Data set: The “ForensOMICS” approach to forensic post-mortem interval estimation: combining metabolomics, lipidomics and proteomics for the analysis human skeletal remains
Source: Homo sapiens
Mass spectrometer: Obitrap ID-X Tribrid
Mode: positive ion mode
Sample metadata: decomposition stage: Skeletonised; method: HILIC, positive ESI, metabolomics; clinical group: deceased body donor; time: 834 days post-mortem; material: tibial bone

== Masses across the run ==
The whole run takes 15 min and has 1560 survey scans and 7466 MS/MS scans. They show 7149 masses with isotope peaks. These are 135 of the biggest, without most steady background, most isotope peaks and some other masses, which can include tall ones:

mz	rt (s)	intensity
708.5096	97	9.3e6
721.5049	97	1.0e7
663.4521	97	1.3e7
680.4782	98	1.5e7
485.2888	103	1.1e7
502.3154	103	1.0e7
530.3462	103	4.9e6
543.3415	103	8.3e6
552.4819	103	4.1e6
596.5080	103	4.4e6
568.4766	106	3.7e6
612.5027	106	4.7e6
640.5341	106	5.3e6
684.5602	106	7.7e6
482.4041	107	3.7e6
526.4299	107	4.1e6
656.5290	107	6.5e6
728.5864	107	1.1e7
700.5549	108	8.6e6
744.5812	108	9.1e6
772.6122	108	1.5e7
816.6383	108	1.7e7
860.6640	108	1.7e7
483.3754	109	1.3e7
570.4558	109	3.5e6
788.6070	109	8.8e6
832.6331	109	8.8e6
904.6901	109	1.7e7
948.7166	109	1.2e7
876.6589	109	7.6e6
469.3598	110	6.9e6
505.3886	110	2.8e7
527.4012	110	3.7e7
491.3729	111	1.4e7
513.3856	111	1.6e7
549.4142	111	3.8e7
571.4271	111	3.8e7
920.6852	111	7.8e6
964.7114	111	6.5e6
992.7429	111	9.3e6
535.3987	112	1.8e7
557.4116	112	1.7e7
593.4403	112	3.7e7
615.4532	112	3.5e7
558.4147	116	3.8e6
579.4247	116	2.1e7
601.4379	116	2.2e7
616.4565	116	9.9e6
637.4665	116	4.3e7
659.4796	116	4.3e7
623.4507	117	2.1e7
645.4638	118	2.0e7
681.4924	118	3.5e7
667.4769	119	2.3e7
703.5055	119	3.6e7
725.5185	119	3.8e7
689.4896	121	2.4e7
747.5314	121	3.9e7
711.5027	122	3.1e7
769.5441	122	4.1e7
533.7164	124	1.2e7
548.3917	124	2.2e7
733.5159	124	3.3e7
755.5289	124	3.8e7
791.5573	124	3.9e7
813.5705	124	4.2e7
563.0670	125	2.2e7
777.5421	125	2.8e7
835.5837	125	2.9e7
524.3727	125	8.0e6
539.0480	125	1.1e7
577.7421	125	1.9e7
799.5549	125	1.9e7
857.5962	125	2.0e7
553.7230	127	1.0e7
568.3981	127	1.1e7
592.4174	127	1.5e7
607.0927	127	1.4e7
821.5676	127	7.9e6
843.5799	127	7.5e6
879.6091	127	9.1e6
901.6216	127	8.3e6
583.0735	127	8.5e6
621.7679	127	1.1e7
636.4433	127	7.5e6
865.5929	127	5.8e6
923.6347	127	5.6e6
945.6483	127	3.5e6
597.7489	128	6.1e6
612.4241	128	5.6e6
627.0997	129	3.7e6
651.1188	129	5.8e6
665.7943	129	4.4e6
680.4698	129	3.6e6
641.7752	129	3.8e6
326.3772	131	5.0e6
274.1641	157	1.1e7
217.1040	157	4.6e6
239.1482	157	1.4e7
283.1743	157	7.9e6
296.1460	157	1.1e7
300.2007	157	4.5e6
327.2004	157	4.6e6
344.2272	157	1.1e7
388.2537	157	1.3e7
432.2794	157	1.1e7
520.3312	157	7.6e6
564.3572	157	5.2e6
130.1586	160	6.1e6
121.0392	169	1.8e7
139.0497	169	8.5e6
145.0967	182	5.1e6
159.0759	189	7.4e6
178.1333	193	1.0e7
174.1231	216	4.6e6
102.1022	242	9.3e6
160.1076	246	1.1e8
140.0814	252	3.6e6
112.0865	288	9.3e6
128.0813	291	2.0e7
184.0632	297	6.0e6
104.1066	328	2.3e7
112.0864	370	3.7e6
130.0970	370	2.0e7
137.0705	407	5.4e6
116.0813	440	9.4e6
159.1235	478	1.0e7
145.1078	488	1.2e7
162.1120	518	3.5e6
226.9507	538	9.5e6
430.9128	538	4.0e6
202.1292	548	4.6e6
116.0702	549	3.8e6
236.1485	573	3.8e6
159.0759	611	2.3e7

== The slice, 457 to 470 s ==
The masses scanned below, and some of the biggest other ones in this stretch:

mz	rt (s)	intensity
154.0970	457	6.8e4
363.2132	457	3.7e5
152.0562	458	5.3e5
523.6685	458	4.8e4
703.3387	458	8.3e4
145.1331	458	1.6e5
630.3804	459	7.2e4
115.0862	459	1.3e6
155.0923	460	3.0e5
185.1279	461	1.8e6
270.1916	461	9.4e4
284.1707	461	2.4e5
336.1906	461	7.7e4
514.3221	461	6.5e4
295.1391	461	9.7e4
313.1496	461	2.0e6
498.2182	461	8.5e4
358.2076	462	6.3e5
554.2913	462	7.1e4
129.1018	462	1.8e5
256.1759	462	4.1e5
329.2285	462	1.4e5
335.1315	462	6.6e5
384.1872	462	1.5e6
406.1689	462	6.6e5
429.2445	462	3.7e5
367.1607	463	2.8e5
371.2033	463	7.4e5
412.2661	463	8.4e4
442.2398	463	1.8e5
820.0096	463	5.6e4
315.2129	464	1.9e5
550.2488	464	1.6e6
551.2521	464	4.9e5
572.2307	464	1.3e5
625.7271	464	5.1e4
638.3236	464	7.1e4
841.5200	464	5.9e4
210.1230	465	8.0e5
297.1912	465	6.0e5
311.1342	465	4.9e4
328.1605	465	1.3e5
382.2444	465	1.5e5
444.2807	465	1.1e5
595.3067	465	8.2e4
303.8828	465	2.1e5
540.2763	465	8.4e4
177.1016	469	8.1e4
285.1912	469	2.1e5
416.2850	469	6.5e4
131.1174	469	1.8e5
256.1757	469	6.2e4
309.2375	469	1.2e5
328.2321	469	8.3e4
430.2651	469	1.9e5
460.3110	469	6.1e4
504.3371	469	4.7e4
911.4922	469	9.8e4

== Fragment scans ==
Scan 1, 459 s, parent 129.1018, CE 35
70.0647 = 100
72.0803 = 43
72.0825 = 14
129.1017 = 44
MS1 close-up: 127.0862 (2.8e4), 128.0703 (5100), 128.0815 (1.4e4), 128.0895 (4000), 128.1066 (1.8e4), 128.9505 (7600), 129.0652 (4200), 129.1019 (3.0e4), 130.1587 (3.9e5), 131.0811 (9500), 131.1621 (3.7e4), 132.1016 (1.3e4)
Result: Composition C6H13N2O+; not identified further. Possibly formed in the source.
Assigned peaks:
- 129.1017: C6H13N2O+ (precursor)
- 72.0803: C4H10N+
- 70.0647: C4H8N+

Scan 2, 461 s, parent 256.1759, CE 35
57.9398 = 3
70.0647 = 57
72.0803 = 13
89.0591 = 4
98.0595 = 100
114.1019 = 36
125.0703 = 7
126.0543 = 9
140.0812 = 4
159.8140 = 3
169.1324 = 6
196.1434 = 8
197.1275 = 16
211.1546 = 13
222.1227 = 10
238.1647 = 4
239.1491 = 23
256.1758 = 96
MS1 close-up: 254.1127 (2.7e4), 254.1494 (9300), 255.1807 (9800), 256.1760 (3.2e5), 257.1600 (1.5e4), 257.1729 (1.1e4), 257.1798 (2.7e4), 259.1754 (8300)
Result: C11H22N5O2+; most likely C11H21N5O2 as [M+H]+. No structure assigned.
Ranked candidates for C11H21N5O2 [M+H]+:
- 0.34 NC(N)=NCCCCNC(=O)C1CCCN1C=O
- 0.66 none of these
Assigned peaks:
- 256.1758: C11H22N5O2+ (precursor)
- 239.1491: C11H19N4O2+
- 211.1546: C10H19N4O+
- 197.1275: C10H17N2O2+
- 196.1434: C10H18N3O+
- 169.1324: C9H17N2O+
- 140.0812: C6H10N3O+
- 126.0543: C6H8NO2+
- 125.0703: C6H9N2O+
- 114.1019: C5H12N3+
- 98.0595: C5H8NO+
- 72.0803: C4H10N+
- 70.0647: C4H8N+

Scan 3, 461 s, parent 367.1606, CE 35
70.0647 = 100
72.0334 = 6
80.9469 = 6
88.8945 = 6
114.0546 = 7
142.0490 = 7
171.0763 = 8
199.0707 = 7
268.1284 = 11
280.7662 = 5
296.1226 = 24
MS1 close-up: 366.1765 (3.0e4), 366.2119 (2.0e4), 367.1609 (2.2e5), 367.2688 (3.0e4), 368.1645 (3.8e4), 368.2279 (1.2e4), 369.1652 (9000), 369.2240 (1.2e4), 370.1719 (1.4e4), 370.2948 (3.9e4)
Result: Ion formula probably C16H23N4O6+. Another ion of the same compound would help confirm this.
Assigned peaks:
- 296.1226: C13H18N3O5+
- 268.1284: C12H18N3O4+
- 199.0707: C8H11N2O4+
- 171.0763: C7H11N2O3+
- 142.0490: C6H8NO3+
- 114.0546: C5H8NO2+
- 70.0647: C4H8N+

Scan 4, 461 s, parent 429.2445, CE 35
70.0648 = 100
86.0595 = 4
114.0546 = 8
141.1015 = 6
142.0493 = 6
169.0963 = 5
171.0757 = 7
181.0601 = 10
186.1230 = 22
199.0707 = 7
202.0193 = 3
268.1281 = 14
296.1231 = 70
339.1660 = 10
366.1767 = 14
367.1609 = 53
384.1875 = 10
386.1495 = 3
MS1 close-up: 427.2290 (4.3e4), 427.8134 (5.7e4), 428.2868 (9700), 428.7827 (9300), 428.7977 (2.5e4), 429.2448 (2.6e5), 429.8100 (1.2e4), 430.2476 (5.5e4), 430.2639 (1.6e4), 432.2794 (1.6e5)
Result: No confident formula. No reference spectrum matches.

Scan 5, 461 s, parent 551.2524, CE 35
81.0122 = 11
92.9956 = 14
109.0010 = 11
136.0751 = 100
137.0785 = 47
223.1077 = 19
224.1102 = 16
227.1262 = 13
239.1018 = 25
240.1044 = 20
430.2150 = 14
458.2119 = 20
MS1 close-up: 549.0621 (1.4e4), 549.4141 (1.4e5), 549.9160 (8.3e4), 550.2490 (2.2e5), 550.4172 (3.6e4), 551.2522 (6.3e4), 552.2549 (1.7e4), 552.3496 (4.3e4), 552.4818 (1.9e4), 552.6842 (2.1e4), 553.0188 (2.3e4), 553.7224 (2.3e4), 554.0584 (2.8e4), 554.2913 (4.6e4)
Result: C25H36N5O9+; most likely C25H35N5O9 as [M+H]+. No structure assigned. What was isolated is the M+1 isotope of that ion.

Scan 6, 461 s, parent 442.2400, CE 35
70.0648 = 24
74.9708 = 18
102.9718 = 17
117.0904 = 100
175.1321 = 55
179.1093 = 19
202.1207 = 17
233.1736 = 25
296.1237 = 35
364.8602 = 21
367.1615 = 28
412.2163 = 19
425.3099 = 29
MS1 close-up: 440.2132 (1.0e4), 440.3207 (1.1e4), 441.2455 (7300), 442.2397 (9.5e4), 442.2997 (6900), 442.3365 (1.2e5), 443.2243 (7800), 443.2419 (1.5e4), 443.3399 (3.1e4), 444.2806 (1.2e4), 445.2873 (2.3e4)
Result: No confident formula. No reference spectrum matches. The spectrum may be mixed.

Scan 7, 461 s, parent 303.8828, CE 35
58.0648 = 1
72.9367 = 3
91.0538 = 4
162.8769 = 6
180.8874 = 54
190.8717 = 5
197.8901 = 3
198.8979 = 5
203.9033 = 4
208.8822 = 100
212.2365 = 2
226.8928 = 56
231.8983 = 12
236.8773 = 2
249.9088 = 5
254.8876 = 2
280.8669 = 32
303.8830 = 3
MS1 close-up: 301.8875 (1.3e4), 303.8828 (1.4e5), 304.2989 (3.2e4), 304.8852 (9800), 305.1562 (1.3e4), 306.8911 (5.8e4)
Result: Reads as inorganic or metal-containing ion.

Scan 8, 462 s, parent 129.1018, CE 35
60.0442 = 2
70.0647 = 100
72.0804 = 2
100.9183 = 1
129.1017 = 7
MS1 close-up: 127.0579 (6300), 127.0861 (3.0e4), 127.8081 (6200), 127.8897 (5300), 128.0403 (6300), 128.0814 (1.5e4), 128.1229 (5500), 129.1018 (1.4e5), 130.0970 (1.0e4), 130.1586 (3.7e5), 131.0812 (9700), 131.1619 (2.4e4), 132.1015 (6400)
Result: Composition C6H13N2O+; not identified further. Possibly formed in the source.
Assigned peaks:
- 129.1017: C6H13N2O+ (precursor)
- 70.0647: C4H8N+

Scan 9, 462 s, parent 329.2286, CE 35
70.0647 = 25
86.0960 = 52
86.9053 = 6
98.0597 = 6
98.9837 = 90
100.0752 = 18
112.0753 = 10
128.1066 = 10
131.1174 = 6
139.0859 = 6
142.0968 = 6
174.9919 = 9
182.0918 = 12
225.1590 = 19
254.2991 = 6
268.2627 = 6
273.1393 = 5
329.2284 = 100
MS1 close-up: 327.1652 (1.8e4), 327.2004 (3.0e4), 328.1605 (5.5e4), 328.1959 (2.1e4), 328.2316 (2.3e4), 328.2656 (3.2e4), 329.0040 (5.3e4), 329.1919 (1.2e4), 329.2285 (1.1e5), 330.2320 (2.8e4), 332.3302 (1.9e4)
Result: No confident formula. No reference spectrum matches.

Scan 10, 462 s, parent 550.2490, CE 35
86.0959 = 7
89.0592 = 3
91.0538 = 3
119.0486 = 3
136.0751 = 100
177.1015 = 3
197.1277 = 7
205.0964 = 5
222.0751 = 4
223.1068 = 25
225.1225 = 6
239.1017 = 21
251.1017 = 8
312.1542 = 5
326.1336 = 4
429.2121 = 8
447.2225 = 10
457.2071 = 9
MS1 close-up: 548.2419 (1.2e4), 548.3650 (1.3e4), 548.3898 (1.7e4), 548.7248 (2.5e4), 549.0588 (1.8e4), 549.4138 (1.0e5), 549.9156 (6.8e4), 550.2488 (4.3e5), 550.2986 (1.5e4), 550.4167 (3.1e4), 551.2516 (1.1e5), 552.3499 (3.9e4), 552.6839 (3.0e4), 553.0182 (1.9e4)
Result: C25H36N5O9+; most likely C25H35N5O9 as [M+H]+. No structure assigned. Class: Polypeptides.
Ranked candidates for C25H35N5O9 [M+H]+:
- 0.12 CC(C)CC(NC(=O)C1CCC(=O)N1)C(=O)NC(CO)C(=O)NC(Cc1ccc(O)cc1)C(=O)NCC(=O)O (in silico)
- 0.04 CCC(C)C(NC(=O)C1CCC(=O)N1)C(=O)NC(CO)C(=O)NC(Cc1ccc(O)cc1)C(=O)NCC(=O)O (in silico)
- 0.84 none of these
Assigned peaks:
- 457.2071: C23H29N4O6+
- 447.2225: C22H31N4O6+
- 429.2121: C22H29N4O5+
- 326.1336: C14H20N3O6+
- 312.1542: C14H22N3O5+
- 251.1017: C12H15N2O4+
- 239.1017: C11H15N2O4+
- 225.1225: C11H17N2O3+
- 223.1068: C11H15N2O3+
- 205.0964: C11H13N2O2+
- 197.1277: C10H17N2O2+
- 136.0751: C8H10NO+
- 86.0959: C5H12N+

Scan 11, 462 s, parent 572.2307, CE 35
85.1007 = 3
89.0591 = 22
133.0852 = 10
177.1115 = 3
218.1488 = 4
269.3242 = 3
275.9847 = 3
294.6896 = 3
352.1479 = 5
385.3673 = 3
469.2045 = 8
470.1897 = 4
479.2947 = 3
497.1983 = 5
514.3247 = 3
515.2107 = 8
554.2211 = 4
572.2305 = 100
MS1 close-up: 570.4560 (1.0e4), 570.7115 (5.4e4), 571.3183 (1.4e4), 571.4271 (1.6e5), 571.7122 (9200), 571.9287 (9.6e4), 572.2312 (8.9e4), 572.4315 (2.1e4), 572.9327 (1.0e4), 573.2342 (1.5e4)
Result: Appears at about the same time as scan 10, and together they fit one molecule, C25H35N5O9, as [M+H]+ there and [M+Na]+ here. The ion is then C25H35N5NaO9+.
Assigned peaks:
- 572.2305: C25H35N5NaO9+ (precursor)
- 554.2211: C25H33N5NaO8+
- 515.2107: C25H31N4O8+
- 497.1983: C23H30N4NaO7+
- 470.1897: C24H28N3O7+
- 352.1479: C16H22N3O6+
- 218.1488: C9H20N3O3+
- 177.1115: C8H17O4+
- 133.0852: C6H13O3+
- 89.0591: C4H9O2+
- 85.1007: C6H13+

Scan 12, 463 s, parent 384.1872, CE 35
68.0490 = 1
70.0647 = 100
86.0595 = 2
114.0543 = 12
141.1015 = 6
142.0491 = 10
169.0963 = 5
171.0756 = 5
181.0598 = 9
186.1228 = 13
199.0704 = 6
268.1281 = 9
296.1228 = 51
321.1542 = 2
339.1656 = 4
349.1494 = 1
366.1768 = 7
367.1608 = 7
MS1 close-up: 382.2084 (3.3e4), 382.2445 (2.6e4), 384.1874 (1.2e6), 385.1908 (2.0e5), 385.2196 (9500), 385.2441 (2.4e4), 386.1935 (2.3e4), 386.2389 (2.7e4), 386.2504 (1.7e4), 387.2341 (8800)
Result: C16H26N5O6+; most likely C16H25N5O6 as [M+H]+. No structure assigned.
Ranked candidates for C16H25N5O6 [M+H]+:
- 0.19 CC(NC(=O)C1CCCN1C(=O)CNC(=O)C1CC(O)CN1C=O)C(N)=O (in silico)
- 0.81 none of these
Assigned peaks:
- 339.1656: C15H23N4O5+
- 296.1228: C13H18N3O5+
- 268.1281: C12H18N3O4+
- 199.0704: C8H11N2O4+
- 186.1228: C8H16N3O2+
- 181.0598: C8H9N2O3+
- 171.0756: C7H11N2O3+
- 169.0963: C8H13N2O2+
- 142.0491: C6H8NO3+
- 141.1015: C7H13N2O+
- 114.0543: C5H8NO2+
- 70.0647: C4H8N+

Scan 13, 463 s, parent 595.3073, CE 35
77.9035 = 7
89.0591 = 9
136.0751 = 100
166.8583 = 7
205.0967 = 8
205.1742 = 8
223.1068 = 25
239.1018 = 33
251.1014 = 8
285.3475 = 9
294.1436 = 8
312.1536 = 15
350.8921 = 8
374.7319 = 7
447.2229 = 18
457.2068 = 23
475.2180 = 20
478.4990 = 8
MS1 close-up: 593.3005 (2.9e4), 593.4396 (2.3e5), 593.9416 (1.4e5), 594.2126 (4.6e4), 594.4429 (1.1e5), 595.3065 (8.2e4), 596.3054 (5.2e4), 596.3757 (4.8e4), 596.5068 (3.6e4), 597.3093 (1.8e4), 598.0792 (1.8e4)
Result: C27H43N6O9+; most likely C27H39N5O9 as [M+NH4]+. No structure assigned.
Assigned peaks:
- 312.1536: C14H22N3O5+
- 294.1436: C14H20N3O4+
- 251.1014: C12H15N2O4+
- 239.1018: C11H15N2O4+
- 223.1068: C11H15N2O3+
- 205.0967: C11H13N2O2+
- 136.0751: C8H10NO+
- 89.0591: C4H9O2+

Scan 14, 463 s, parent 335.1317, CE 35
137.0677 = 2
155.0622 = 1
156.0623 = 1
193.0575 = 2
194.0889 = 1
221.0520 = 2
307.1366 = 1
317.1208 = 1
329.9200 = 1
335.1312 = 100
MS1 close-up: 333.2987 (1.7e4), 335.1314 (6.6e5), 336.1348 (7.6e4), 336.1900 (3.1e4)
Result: C13H20N4NaO5+; most likely C13H20N4O5 as [M+Na]+. No structure assigned.
Ranked candidates for C13H20N4O5 [M+Na]+:
- 0.24 NC(=O)C1CCCN1C(=O)C(CO)NC(=O)C1CCC(=O)N1
- 0.76 none of these
Assigned peaks:
- 335.1312: C13H20N4NaO5+ (precursor)
- 317.1208: C13H18N4NaO4+
- 307.1366: C12H20N4NaO4+
- 221.0520: C8H10N2NaO4+
- 194.0889: C7H13N3NaO2+
- 193.0575: C7H10N2NaO3+
- 156.0623: C5H11NNaO3+
- 137.0677: C5H10N2NaO+

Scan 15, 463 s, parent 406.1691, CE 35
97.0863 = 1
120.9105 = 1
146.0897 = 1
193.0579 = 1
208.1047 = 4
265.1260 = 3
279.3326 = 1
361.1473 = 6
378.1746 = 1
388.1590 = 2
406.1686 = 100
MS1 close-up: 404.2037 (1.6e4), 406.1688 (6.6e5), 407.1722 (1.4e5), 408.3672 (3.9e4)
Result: Appears at about the same time as scan 12, and the two masses fit one molecule, C16H25N5O6, as [M+H]+ there and [M+Na]+ here. So this ion is probably C16H25N5NaO6+.
Assigned peaks:
- 406.1686: C16H25N5NaO6+ (precursor)
- 361.1473: C15H22N4NaO5+
- 265.1260: C10H18N4NaO3+
- 208.1047: C8H15N3NaO2+
- 193.0579: C7H10N2NaO3+

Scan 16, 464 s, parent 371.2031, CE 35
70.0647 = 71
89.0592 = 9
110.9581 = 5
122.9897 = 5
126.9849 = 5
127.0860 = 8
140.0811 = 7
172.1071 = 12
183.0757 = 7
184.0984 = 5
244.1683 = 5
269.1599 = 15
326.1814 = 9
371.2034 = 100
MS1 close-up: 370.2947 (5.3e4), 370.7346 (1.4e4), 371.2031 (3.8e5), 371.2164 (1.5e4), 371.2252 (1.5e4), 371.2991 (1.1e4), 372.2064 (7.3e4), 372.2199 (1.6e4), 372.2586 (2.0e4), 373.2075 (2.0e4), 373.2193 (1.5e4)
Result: Neutral losses: CH3NO to 326.1814. No confident formula. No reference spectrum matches.

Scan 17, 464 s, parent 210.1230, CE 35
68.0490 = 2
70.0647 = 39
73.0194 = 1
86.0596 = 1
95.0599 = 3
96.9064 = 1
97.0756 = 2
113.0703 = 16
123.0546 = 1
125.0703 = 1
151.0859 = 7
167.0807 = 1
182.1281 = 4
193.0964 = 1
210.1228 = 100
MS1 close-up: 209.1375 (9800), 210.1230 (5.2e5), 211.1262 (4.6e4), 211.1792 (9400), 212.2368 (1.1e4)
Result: C10H16N3O2+; most likely C10H15N3O2 as [M+H]+. No structure assigned.
Assigned peaks:
- 210.1228: C10H16N3O2+ (precursor)
- 182.1281: C9H16N3O+
- 151.0859: C8H11N2O+
- 113.0703: C5H9N2O+
- 97.0756: C5H9N2+
- 95.0599: C5H7N2+
- 70.0647: C4H8N+
- 68.0490: C4H6N+

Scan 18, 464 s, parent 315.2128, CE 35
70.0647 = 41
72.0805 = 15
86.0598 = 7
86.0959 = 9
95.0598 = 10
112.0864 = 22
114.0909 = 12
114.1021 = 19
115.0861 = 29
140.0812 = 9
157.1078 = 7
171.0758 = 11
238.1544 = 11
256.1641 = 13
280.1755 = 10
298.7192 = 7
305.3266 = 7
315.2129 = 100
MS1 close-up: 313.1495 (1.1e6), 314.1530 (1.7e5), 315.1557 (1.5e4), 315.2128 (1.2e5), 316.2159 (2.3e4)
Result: Neutral losses: H2O + NH3 to 280.1755. No confident formula. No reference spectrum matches.

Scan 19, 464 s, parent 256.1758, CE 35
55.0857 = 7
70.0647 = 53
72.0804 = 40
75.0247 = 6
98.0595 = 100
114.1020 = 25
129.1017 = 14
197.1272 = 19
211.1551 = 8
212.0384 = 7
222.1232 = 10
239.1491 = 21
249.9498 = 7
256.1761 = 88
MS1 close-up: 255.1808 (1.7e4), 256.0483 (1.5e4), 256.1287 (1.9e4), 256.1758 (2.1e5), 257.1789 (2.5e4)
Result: C11H22N5O2+; most likely C11H21N5O2 as [M+H]+. No structure assigned.
Ranked candidates for C11H21N5O2 [M+H]+:
- 0.34 NC(N)=NCCCCNC(=O)C1CCCN1C=O
- 0.66 none of these
Assigned peaks:
- 256.1761: C11H22N5O2+ (precursor)
- 239.1491: C11H19N4O2+
- 211.1551: C10H19N4O+
- 197.1272: C10H17N2O2+
- 129.1017: C6H13N2O+
- 114.1020: C5H12N3+
- 98.0595: C5H8NO+
- 72.0804: C4H10N+
- 70.0647: C4H8N+

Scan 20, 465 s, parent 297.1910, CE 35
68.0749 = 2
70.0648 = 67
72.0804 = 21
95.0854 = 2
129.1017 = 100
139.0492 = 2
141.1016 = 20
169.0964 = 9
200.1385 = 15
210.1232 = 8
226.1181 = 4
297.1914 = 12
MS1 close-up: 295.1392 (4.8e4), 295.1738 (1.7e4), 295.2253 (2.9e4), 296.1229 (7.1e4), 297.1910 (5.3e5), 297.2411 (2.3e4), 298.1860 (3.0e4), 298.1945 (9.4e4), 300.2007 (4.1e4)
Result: C14H25N4O3+; most likely C14H24N4O3 as [M+H]+. No structure assigned.
Assigned peaks:
- 297.1914: C14H25N4O3+ (precursor)
- 226.1181: C10H16N3O3+
- 210.1232: C10H16N3O2+
- 200.1385: C9H18N3O2+
- 169.0964: C8H13N2O2+
- 141.1016: C7H13N2O+
- 129.1017: C6H13N2O+
- 72.0804: C4H10N+
- 70.0648: C4H8N+

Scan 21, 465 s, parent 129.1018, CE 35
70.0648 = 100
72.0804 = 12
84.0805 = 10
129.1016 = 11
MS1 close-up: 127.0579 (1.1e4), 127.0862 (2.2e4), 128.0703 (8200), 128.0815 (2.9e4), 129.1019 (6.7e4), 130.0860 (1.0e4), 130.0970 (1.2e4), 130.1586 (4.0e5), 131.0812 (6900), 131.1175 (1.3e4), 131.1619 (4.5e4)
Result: C6H13N2O+; most likely C6H12N2O as [M+H]+. No structure assigned.
Assigned peaks:
- 129.1016: C6H13N2O+ (precursor)
- 84.0805: C5H10N+
- 72.0804: C4H10N+
- 70.0648: C4H8N+

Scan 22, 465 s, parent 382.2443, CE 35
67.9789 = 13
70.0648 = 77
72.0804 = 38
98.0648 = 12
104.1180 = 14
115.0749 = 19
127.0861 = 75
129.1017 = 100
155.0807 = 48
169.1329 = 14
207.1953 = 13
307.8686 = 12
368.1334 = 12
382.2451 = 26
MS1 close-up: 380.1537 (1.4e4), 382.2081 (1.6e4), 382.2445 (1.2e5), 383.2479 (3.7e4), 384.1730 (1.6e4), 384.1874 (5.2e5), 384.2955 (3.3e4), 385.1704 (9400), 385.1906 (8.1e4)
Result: No confident formula. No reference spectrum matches.

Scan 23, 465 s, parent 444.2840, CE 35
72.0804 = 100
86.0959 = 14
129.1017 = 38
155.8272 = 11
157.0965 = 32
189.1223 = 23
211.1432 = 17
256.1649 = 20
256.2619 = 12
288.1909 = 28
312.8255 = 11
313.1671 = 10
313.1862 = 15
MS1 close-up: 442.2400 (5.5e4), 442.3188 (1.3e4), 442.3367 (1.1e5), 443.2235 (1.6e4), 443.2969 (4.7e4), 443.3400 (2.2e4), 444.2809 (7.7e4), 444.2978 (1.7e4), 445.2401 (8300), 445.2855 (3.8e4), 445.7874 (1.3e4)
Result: Candidate ion formulas, none certain: C25H38N3O4+ 0.87. Top candidate: [M+H]+ of C25H37N3O4. If C25H38N3O4+: fragment formulas: 288.1909 C13H26N3O4+, 256.1649 C12H22N3O3+, 211.1432 C11H19N2O2+, 189.1223 C8H17N2O3+, 157.0965 C7H13N2O2+, 129.1017 C6H13N2O+, 86.0959 C5H12N+, 72.0804 C4H10N+. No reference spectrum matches.

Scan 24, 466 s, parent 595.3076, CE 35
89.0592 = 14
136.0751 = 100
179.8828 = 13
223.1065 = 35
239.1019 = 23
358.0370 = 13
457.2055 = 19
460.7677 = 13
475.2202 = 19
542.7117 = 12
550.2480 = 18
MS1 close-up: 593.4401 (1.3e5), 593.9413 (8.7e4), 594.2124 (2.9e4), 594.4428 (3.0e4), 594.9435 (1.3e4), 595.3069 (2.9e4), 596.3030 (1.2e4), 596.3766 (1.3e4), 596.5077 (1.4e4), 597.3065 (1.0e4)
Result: C27H43N6O9+; most likely C27H39N5O9 as [M+NH4]+. No structure assigned.
Assigned peaks:
- 550.2480: C25H36N5O9+
- 475.2202: C26H29N5O4+•
- 223.1065: C11H15N2O3+
- 136.0751: C8H10NO+
- 89.0592: C4H9O2+

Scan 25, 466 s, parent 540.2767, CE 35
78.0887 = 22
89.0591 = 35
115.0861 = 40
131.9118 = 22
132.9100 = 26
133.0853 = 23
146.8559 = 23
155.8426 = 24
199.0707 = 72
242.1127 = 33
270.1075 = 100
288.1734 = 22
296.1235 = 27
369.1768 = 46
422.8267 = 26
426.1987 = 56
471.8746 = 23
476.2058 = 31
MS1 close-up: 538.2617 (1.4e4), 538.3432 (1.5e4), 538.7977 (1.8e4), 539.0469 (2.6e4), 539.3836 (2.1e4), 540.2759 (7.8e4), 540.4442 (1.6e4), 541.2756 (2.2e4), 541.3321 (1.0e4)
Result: No confident formula. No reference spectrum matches.

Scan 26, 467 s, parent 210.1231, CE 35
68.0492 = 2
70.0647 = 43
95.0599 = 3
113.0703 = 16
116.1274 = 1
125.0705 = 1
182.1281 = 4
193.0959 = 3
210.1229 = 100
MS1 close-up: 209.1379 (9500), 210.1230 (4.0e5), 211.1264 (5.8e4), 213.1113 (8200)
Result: C10H16N3O2+; most likely C10H15N3O2 as [M+H]+. No structure assigned.
Assigned peaks:
- 210.1229: C10H16N3O2+ (precursor)
- 193.0959: C10H13N2O2+
- 182.1281: C9H16N3O+
- 113.0703: C5H9N2O+
- 95.0599: C5H7N2+
- 70.0647: C4H8N+
- 68.0492: C4H6N+

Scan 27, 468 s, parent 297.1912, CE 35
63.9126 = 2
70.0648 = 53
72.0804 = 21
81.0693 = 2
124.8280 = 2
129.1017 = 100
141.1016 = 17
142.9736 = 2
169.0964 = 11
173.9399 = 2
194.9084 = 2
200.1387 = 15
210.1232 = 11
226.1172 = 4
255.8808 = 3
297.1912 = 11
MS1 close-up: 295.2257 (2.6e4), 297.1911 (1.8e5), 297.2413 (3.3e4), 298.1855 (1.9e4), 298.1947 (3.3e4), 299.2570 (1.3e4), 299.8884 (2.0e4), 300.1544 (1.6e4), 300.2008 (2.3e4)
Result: C14H25N4O3+; most likely C14H24N4O3 as [M+H]+. No structure assigned. Class: Carboxylic acids and derivatives.
Assigned peaks:
- 297.1912: C14H25N4O3+ (precursor)
- 210.1232: C10H16N3O2+
- 200.1387: C9H18N3O2+
- 169.0964: C8H13N2O2+
- 141.1016: C7H13N2O+
- 129.1017: C6H13N2O+
- 72.0804: C4H10N+
- 70.0648: C4H8N+

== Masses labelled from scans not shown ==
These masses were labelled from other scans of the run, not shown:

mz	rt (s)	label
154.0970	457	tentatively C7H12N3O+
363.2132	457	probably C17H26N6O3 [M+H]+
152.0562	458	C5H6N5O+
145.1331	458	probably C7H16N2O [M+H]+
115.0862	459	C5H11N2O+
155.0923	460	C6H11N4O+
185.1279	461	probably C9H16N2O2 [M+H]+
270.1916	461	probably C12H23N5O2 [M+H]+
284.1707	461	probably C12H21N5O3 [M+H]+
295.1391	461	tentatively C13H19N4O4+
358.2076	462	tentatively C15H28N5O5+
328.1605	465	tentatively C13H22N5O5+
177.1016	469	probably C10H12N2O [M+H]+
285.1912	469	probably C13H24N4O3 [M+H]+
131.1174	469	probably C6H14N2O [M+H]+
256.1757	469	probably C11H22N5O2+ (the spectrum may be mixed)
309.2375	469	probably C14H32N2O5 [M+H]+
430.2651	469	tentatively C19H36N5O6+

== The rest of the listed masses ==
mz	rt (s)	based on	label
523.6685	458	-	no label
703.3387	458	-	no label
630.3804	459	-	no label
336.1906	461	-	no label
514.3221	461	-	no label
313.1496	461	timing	probably [M+H]+ of the molecule that gives 335.1315 (C13H20N4O5)
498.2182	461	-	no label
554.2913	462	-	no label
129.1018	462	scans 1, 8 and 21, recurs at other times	probably C6H12N2O [M+H]+ (perhaps background, or a peak's tail)
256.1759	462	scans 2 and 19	probably C11H21N5O2 [M+H]+
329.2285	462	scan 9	no label
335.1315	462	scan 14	probably C13H20N4O5 [M+Na]+
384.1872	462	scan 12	probably C16H25N5O6 [M+H]+
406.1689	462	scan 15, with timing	probably [M+Na]+ of the molecule that gives 384.1872 (C16H25N5O6)
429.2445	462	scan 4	no label
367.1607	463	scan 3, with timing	probably [M+H-NH3]+ of the molecule that gives 384.1872 (C16H25N5O6)
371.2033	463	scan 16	no label
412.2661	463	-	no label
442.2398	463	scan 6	no label
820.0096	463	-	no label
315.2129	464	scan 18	no label
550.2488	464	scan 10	probably C25H35N5O9 [M+H]+
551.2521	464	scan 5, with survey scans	probably an isotope peak of 550.2488
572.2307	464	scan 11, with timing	probably [M+Na]+ of the molecule that gives 550.2488 (C25H35N5O9)
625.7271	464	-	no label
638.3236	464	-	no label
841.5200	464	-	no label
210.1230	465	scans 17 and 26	probably C10H15N3O2 [M+H]+
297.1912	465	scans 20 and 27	probably C14H24N4O3 [M+H]+
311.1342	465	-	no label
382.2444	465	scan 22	no label
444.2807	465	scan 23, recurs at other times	no label (perhaps background, or a peak's tail)
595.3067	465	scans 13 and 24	probably C27H39N5O9 [M+NH4]+
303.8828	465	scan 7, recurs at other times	probably an inorganic or metal-containing ion (perhaps background, or a peak's tail)
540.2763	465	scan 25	no label
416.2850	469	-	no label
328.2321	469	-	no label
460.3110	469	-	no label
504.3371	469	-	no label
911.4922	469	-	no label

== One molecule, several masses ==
- At 462 s, 3 masses probably come from one molecule, C16H25N5O6: 384.1872 [M+H]+, 406.1689 [M+Na]+ and 367.1607 [M+H-NH3]+.
- At 462 s, 2 masses probably come from one molecule, C13H20N4O5: 335.1315 [M+Na]+ and 313.1496 [M+H]+.
- At 464 s, 2 masses probably come from one molecule, C25H35N5O9: 550.2488 [M+H]+ and 572.2307 [M+Na]+.